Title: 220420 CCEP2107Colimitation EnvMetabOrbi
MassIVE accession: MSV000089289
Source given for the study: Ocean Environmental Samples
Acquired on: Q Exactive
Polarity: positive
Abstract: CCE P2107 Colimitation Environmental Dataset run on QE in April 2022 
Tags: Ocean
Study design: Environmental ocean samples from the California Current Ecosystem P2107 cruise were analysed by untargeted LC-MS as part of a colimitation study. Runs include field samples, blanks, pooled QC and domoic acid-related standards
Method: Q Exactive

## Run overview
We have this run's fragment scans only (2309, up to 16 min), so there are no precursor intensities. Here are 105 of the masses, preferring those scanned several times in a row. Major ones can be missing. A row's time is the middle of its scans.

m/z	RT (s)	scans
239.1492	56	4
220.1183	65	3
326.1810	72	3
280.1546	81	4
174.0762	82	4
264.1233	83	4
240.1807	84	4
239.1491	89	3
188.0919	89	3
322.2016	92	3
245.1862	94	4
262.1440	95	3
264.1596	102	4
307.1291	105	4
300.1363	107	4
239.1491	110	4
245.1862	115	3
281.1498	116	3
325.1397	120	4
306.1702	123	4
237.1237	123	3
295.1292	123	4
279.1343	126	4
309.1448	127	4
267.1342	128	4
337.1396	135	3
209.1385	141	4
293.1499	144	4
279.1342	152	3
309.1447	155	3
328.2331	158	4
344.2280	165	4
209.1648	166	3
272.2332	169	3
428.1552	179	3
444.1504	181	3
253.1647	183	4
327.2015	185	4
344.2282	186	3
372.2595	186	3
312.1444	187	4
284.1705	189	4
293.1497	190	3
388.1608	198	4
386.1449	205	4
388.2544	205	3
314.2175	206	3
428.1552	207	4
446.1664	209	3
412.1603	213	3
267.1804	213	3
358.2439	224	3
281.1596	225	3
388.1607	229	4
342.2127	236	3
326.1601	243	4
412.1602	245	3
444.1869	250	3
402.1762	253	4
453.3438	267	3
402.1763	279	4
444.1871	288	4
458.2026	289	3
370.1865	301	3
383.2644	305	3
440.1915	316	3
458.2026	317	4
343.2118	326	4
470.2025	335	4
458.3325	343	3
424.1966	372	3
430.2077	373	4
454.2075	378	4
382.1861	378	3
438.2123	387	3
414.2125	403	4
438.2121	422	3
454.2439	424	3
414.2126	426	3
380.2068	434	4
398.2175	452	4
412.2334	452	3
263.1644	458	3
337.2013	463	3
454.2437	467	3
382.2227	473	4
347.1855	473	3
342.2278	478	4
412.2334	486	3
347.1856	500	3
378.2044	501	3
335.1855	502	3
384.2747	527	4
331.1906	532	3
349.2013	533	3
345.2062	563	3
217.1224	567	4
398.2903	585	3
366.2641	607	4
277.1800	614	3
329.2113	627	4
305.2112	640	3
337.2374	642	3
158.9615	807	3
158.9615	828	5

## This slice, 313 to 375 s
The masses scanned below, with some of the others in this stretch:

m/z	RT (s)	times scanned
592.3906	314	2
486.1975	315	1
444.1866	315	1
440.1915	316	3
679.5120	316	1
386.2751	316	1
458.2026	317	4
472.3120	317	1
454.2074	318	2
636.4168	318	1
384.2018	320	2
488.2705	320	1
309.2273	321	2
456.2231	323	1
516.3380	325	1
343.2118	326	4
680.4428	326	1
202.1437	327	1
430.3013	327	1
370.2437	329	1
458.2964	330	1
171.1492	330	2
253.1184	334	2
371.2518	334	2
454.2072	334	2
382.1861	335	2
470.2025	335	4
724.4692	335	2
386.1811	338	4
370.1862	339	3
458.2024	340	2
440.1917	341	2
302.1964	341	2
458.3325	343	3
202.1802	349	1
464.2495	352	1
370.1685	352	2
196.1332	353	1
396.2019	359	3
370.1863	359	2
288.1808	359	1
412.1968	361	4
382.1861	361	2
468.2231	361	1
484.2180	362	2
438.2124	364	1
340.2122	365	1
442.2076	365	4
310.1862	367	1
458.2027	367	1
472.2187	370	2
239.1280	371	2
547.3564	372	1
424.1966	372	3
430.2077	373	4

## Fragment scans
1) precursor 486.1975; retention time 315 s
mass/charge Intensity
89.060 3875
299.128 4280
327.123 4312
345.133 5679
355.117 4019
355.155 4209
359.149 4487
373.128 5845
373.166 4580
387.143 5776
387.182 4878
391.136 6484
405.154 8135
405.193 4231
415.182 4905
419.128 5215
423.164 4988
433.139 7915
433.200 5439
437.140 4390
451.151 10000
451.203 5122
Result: Composition C22H32NO11+; not identified further. Confidence 0.99.
Peak assignments: 423.164 C21H27O9+; 405.154 C21H25O8+; 387.143 C21H23O7+; 373.166 C21H25O6+; 373.128 C20H21O7+; 359.149 C20H23O6+; 355.155 C21H23O5+; 355.117 C20H19O6+; 345.133 C19H21O6+; 327.123 C19H19O5+; 89.060 C4H9O2+

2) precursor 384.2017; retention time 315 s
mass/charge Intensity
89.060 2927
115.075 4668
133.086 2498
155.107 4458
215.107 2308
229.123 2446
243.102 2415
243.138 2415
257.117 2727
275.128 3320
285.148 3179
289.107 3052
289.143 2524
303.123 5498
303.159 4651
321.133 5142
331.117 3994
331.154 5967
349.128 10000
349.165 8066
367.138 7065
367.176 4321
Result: Likely formula C19H26O7 ([M+NH4]+, ion C19H30NO7+). Confidence 0.97.
Peak assignments: 367.176 C19H27O7+; 349.165 C19H25O6+; 331.154 C19H23O5+; 321.133 C17H21O6+; 303.159 C18H23O4+; 303.123 C17H19O5+; 289.143 C17H21O4+; 289.107 C16H17O5+; 285.148 C18H21O3+; 275.128 C16H19O4+; 257.117 C16H17O3+; 243.138 C16H19O2+; 155.107 C9H15O2+; 133.086 C6H13O3+; 115.075 C6H11O2+; 89.060 C4H9O2+

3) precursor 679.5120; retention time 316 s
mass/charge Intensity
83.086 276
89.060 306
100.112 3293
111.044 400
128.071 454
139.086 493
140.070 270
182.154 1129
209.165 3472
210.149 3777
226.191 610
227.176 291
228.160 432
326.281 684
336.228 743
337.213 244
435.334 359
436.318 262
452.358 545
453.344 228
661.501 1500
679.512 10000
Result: [M+H]+ of C36H66N6O6; a weak lead is O=C1CCCCC(=O)NCCCCCCNC(=O)CCCCC(=O)NCCCCCCNC(=O)CCCCC(=O)NCCCCCCN1 or something close to it. Confidence 0.51.
Peak assignments: 679.512 C36H67N6O6+ precursor; 661.501 C36H65N6O5+; 453.344 C24H45N4O4+; 436.318 C24H42N3O4+; 435.334 C24H43N4O3+; 337.213 C18H29N2O4+; 336.228 C18H30N3O3+; 326.281 C18H36N3O2+; 228.160 C12H22NO3+; 227.176 C12H23N2O2+; 226.191 C12H24N3O+; 210.149 C12H20NO2+; 209.165 C12H21N2O+; 182.154 C11H20NO+; 140.070 C7H10NO2+; 139.086 C7H11N2O+; 128.071 C6H10NO2+; 111.044 C6H7O2+; 100.112 C6H14N+; 83.086 C6H11+
Chance of each structure for C36H66N6O6 [M+H]+: 35% O=C1CCCCC(=O)NCCCCCCNC(=O)CCCCC(=O)NCCCCCCNC(=O)CCCCC(=O)NCCCCCCN1; 65% something else

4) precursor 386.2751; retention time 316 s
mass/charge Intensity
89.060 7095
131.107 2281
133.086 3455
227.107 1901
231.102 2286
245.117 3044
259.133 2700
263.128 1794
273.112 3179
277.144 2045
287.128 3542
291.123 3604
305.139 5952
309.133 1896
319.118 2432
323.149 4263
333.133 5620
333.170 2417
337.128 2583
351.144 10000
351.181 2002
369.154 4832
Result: Composition C17H40NO8+; not identified further. A better scan would help confirm this. Some main peaks are unassigned, so the spectrum may be mixed.

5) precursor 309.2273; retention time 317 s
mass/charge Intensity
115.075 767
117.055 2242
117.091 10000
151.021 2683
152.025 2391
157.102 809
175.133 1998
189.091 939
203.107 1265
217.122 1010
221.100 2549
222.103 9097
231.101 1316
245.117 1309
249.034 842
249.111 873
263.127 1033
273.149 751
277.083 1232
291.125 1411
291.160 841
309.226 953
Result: Likely formula C15H32O6 ([M+H]+, ion C15H33O6+). Some main peaks are unassigned, so the spectrum may be mixed.

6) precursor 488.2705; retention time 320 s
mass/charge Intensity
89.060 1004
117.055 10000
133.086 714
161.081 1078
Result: Likely formula C20H38O12 ([M+NH4]+, ion C20H42NO12+). Confidence 0.97. Class: Carboxylic acids and derivatives.
Peak assignments: 161.081 C7H13O4+; 133.086 C6H13O3+; 117.055 C5H9O3+; 89.060 C4H9O2+

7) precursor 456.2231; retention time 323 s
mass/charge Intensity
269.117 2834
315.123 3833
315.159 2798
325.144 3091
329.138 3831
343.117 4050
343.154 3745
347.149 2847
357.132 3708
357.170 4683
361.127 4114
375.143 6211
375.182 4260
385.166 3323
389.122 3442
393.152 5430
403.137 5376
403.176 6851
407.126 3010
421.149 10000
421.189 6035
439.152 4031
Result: Likely formula C22H30O9 ([M+NH4]+, ion C22H34NO9+).

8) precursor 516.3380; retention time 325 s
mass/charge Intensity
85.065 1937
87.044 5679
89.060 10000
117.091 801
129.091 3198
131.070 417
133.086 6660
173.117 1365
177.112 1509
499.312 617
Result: [M+NH4]+ of C23H46O11; best candidate, uncertain: C=CCOCCOCCOCCOCCOCCOCCOCCOCCOCCOCCO. Confidence 0.61. Class: Organooxygen compounds.
Peak assignments: 499.312 C23H47O11+; 177.112 C8H17O4+; 173.117 C9H17O3+; 133.086 C6H13O3+; 131.070 C6H11O3+; 129.091 C7H13O2+; 117.091 C6H13O2+; 89.060 C4H9O2+; 87.044 C4H7O2+; 85.065 C5H9O+
Chance of each structure for C23H46O11 [M+NH4]+: 61% C=CCOCCOCCOCCOCCOCCOCCOCCOCCOCCOCCO; 39% something else

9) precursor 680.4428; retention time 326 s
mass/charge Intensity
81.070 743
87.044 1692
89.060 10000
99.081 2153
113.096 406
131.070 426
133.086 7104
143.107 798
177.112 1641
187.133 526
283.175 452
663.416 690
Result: [M+NH4]+ of C30H62O15; a weak lead is OCCOCCOCCOCCOCCOCCOCCCCOCCOCCOCCOCCOCCOCCOCCO or something close to it. Confidence 0.52. Class: Organooxygen compounds.
Peak assignments: 663.416 C30H63O15+; 283.175 C12H27O7+; 187.133 C10H19O3+; 177.112 C8H17O4+; 143.107 C8H15O2+; 133.086 C6H13O3+; 131.070 C6H11O3+; 113.096 C7H13O+; 99.081 C6H11O+; 89.060 C4H9O2+; 87.044 C4H7O2+; 81.070 C6H9+

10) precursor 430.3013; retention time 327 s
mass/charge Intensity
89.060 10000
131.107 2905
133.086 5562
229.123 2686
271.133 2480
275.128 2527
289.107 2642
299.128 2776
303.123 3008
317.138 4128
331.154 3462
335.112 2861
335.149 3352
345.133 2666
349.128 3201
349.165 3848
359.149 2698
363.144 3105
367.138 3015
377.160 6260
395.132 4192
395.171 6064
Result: Composition C19H44NO9+; not identified further. A better scan would help confirm this. Some main peaks are unassigned, so the spectrum may be mixed.

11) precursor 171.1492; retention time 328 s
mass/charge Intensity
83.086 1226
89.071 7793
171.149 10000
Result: Likely formula C9H18N2O ([M+H]+, ion C9H19N2O+). Confidence 0.93.
Peak assignments: 171.149 C9H19N2O+ precursor; 89.071 C3H9N2O+; 83.086 C6H11+
Chance of each structure for C9H18N2O [M+H]+: 8% 2-amino-N-cyclohexylpropanamide, CC(N)C(=O)NC1CCCCC1; 4% 2-(methylamino)-N-(1-methylcyclopentyl)acetamide, CNCC(=O)NC1(C)CCCC1; 4% 1-Cyclohexyl-3-ethylurea, CCNC(=O)NC1CCCCC1; 84% something else

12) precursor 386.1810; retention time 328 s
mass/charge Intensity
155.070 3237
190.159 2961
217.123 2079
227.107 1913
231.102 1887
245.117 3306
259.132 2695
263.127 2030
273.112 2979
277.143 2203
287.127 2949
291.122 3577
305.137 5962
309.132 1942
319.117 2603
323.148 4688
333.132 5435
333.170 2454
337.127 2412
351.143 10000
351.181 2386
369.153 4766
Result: Composition C18H28NO8+; not identified further.

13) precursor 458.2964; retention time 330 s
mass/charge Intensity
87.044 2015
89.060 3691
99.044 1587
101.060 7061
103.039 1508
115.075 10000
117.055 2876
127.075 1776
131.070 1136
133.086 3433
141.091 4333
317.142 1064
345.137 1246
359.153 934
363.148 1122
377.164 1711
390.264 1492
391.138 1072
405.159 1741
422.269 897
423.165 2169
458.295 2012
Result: Likely formula C20H40O10 ([M+NH4]+, ion C20H44NO10+). Confidence 0.88.
Peak assignments: 458.295 C20H44NO10+ precursor; 141.091 C8H13O2+; 133.086 C6H13O3+; 131.070 C6H11O3+; 127.075 C7H11O2+; 117.055 C5H9O3+; 115.075 C6H11O2+; 103.039 C4H7O3+; 101.060 C5H9O2+; 99.044 C5H7O2+; 89.060 C4H9O2+; 87.044 C4H7O2+

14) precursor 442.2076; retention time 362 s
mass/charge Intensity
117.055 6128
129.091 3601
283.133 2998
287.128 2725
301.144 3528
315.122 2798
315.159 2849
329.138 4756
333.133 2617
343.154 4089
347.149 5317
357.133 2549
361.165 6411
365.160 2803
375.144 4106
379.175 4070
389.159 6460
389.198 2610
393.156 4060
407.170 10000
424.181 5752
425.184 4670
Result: Likely formula C21H28O9 ([M+NH4]+, ion C21H32NO9+). Confidence 0.97.
Peak assignments: 407.170 C21H27O8+; 389.159 C21H25O7+; 379.175 C20H27O7+; 375.144 C20H23O7+; 365.160 C19H25O7+; 361.165 C20H25O6+; 357.133 C20H21O6+; 347.149 C19H23O6+; 343.154 C20H23O5+; 333.133 C18H21O6+; 329.138 C19H21O5+; 315.159 C19H23O4+; 315.122 C18H19O5+; 301.144 C18H21O4+; 283.133 C18H19O3+; 129.091 C7H13O2+; 117.055 C5H9O3+

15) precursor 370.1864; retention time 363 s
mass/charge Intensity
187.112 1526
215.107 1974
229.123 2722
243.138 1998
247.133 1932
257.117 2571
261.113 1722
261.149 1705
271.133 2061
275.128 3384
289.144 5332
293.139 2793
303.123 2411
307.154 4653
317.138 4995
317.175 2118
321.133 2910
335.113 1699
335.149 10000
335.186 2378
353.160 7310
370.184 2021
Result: Likely formula C18H24O7 ([M+NH4]+, ion C18H28NO7+). Confidence 0.95.
Peak assignments: 370.184 C18H28NO7+ precursor; 353.160 C18H25O7+; 335.149 C18H23O6+; 321.133 C17H21O6+; 317.138 C18H21O5+; 307.154 C17H23O5+; 303.123 C17H19O5+; 293.139 C16H21O5+; 289.144 C17H21O4+; 275.128 C16H19O4+; 271.133 C17H19O3+; 261.149 C16H21O3+; 261.113 C15H17O4+; 257.117 C16H17O3+; 247.133 C15H19O3+; 243.138 C16H19O2+; 229.123 C15H17O2+; 187.112 C13H15O+

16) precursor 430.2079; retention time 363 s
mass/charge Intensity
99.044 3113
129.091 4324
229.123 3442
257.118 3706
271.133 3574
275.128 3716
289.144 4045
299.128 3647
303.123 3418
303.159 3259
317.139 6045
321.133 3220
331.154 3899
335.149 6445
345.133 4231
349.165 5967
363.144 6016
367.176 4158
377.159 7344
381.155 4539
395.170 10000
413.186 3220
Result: Likely formula C20H28O9 ([M+NH4]+, ion C20H32NO9+). Confidence 0.98.
Peak assignments: 395.170 C20H27O8+; 381.155 C19H25O8+; 377.159 C20H25O7+; 367.176 C19H27O7+; 363.144 C19H23O7+; 349.165 C19H25O6+; 345.133 C19H21O6+; 335.149 C18H23O6+; 331.154 C19H23O5+; 321.133 C17H21O6+; 317.139 C18H21O5+; 303.159 C18H23O4+; 303.123 C17H19O5+; 299.128 C18H19O4+; 289.144 C17H21O4+; 271.133 C17H19O3+; 229.123 C15H17O2+; 129.091 C7H13O2+; 99.044 C5H7O2+

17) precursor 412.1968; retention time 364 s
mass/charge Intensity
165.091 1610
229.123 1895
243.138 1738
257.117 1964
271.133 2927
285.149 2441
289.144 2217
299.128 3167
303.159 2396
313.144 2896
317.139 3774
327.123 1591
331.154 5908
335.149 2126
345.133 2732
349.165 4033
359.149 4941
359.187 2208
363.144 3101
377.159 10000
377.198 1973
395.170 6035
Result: Likely formula C20H26O8 ([M+NH4]+, ion C20H30NO8+). Confidence 0.96.
Peak assignments: 395.170 C20H27O8+; 377.159 C20H25O7+; 363.144 C19H23O7+; 359.149 C20H23O6+; 349.165 C19H25O6+; 345.133 C19H21O6+; 335.149 C18H23O6+; 331.154 C19H23O5+; 327.123 C19H19O5+; 317.139 C18H21O5+; 313.144 C19H21O4+; 303.159 C18H23O4+; 299.128 C18H19O4+; 289.144 C17H21O4+; 285.149 C18H21O3+; 271.133 C17H19O3+; 243.138 C16H19O2+; 229.123 C15H17O2+; 165.091 C10H13O2+

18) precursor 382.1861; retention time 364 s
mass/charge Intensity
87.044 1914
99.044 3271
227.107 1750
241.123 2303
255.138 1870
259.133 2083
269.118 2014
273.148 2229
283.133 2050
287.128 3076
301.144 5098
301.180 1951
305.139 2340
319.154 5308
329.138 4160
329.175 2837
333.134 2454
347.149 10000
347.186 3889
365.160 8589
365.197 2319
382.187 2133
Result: Likely formula C19H24O7 ([M+NH4]+, ion C19H28NO7+). Confidence 0.95.
Peak assignments: 382.187 C19H28NO7+ precursor; 365.160 C19H25O7+; 347.149 C19H23O6+; 333.134 C18H21O6+; 329.138 C19H21O5+; 319.154 C18H23O5+; 305.139 C17H21O5+; 301.144 C18H21O4+; 287.128 C17H19O4+; 283.133 C18H19O3+; 273.148 C17H21O3+; 269.118 C17H17O3+; 259.133 C16H19O3+; 255.138 C17H19O2+; 241.123 C16H17O2+; 99.044 C5H7O2+; 87.044 C4H7O2+

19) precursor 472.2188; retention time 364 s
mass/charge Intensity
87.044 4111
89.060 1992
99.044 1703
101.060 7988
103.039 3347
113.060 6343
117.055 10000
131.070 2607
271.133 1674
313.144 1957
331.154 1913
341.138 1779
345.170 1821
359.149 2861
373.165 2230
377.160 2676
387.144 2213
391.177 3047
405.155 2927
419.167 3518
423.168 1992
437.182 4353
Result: Likely formula C22H30O10 ([M+NH4]+, ion C22H34NO10+). Confidence 0.92.
Peak assignments: 437.182 C22H29O9+; 405.155 C21H25O8+; 387.144 C21H23O7+; 377.160 C20H25O7+; 373.165 C21H25O6+; 359.149 C20H23O6+; 345.170 C20H25O5+; 341.138 C20H21O5+; 331.154 C19H23O5+; 313.144 C19H21O4+; 131.070 C6H11O3+; 117.055 C5H9O3+; 113.060 C6H9O2+; 103.039 C4H7O3+; 101.060 C5H9O2+; 99.044 C5H7O2+; 89.060 C4H9O2+; 87.044 C4H7O2+

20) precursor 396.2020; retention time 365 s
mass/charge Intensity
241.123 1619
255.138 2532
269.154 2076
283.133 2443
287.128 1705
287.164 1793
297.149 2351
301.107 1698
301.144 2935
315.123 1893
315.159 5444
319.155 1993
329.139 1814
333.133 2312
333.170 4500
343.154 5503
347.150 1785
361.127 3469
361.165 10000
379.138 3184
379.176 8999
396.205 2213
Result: Likely formula C20H26O7 ([M+NH4]+, ion C20H30NO7+). Confidence 0.98.
Peak assignments: 396.205 C20H30NO7+ precursor; 379.176 C20H27O7+; 361.165 C20H25O6+; 347.150 C19H23O6+; 343.154 C20H23O5+; 333.170 C19H25O5+; 333.133 C18H21O6+; 329.139 C19H21O5+; 319.155 C18H23O5+; 315.159 C19H23O4+; 315.123 C18H19O5+; 301.144 C18H21O4+; 301.107 C17H17O5+; 297.149 C19H21O3+; 287.164 C18H23O3+; 287.128 C17H19O4+; 283.133 C18H19O3+; 269.154 C18H21O2+; 255.138 C17H19O2+

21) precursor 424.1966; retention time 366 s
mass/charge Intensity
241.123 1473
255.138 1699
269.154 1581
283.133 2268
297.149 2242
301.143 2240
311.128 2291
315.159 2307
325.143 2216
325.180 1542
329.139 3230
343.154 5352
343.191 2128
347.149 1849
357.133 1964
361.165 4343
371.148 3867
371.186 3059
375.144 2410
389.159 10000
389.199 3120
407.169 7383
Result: Likely formula C21H26O8 ([M+NH4]+, ion C21H30NO8+). Confidence 0.96.
Peak assignments: 389.159 C21H25O7+; 375.144 C20H23O7+; 371.148 C21H23O6+; 361.165 C20H25O6+; 357.133 C20H21O6+; 347.149 C19H23O6+; 343.154 C20H23O5+; 329.139 C19H21O5+; 325.143 C20H21O4+; 315.159 C19H23O4+; 311.128 C19H19O4+; 301.143 C18H21O4+; 297.149 C19H21O3+; 283.133 C18H19O3+; 269.154 C18H21O2+; 255.138 C17H19O2+; 241.123 C16H17O2+

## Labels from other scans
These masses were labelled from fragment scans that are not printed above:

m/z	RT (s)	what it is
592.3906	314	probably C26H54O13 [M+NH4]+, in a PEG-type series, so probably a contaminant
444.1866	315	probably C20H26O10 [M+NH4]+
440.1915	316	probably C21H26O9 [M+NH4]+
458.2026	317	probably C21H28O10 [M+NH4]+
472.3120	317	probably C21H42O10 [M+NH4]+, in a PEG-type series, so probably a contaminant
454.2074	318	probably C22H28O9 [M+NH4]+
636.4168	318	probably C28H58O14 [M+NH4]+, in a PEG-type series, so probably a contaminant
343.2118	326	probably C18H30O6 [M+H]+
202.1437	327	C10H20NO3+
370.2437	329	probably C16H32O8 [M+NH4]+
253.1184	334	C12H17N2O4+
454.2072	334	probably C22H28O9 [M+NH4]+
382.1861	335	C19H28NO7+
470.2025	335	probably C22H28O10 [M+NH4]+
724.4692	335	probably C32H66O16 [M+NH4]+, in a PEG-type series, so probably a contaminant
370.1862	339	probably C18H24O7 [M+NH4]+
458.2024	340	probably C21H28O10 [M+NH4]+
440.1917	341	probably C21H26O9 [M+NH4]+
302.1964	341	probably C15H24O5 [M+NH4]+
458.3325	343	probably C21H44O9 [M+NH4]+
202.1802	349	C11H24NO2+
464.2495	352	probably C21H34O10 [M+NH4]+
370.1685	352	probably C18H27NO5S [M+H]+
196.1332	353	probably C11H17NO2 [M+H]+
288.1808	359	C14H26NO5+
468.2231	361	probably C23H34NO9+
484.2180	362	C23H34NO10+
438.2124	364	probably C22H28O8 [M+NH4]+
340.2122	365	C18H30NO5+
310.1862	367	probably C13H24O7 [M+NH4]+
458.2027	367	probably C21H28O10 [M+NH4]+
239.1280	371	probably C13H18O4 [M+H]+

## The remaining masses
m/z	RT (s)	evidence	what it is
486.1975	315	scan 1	C22H32NO11+
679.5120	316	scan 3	tentatively O=C1CCCCC(=O)NCCCCCCNC(=O)CCCCC(=O)NCCCCCCNC(=O)CCCCC(=O)NCCCCCCN1 or an isomer, C36H66N6O6 [M+H]+, usually a lab contaminant
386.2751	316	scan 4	probably C17H40NO8+ (the spectrum may be mixed)
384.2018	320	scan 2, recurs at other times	probably C19H26O7 [M+NH4]+ (perhaps background, or a peak's tail)
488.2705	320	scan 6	probably C20H38O12 [M+NH4]+
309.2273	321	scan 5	probably C15H32O6 [M+H]+ (the spectrum may be mixed)
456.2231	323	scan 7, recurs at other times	probably C22H30O9 [M+NH4]+ (perhaps background, or a peak's tail)
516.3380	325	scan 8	tentatively C=CCOCCOCCOCCOCCOCCOCCOCCOCCOCCOCCO, C23H46O11 [M+NH4]+, usually a lab contaminant
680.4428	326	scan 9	tentatively OCCOCCOCCOCCOCCOCCOCCCCOCCOCCOCCOCCOCCOCCOCCO or an isomer, C30H62O15 [M+NH4]+, usually a lab contaminant
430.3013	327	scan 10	probably C19H44NO9+ (the spectrum may be mixed)
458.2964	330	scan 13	probably C20H40O10 [M+NH4]+
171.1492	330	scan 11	probably C9H18N2O [M+H]+
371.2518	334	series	probably an ethoxylated polymer, in a series 44.026 Da apart in neutral mass
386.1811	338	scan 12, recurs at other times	probably C18H28NO8+ (perhaps background, or a peak's tail)
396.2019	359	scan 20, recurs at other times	probably C20H26O7 [M+NH4]+ (perhaps background, or a peak's tail)
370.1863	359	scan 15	probably C18H24O7 [M+NH4]+
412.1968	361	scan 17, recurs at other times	probably C20H26O8 [M+NH4]+ (perhaps background, or a peak's tail)
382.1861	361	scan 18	probably C19H24O7 [M+NH4]+
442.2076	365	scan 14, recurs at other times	probably C21H28O9 [M+NH4]+ (perhaps background, or a peak's tail)
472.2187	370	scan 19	probably C22H30O10 [M+NH4]+
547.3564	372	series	probably an ethoxylated polymer, in a series 44.026 Da apart in neutral mass
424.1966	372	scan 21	probably C21H26O8 [M+NH4]+
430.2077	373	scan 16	probably C20H28O9 [M+NH4]+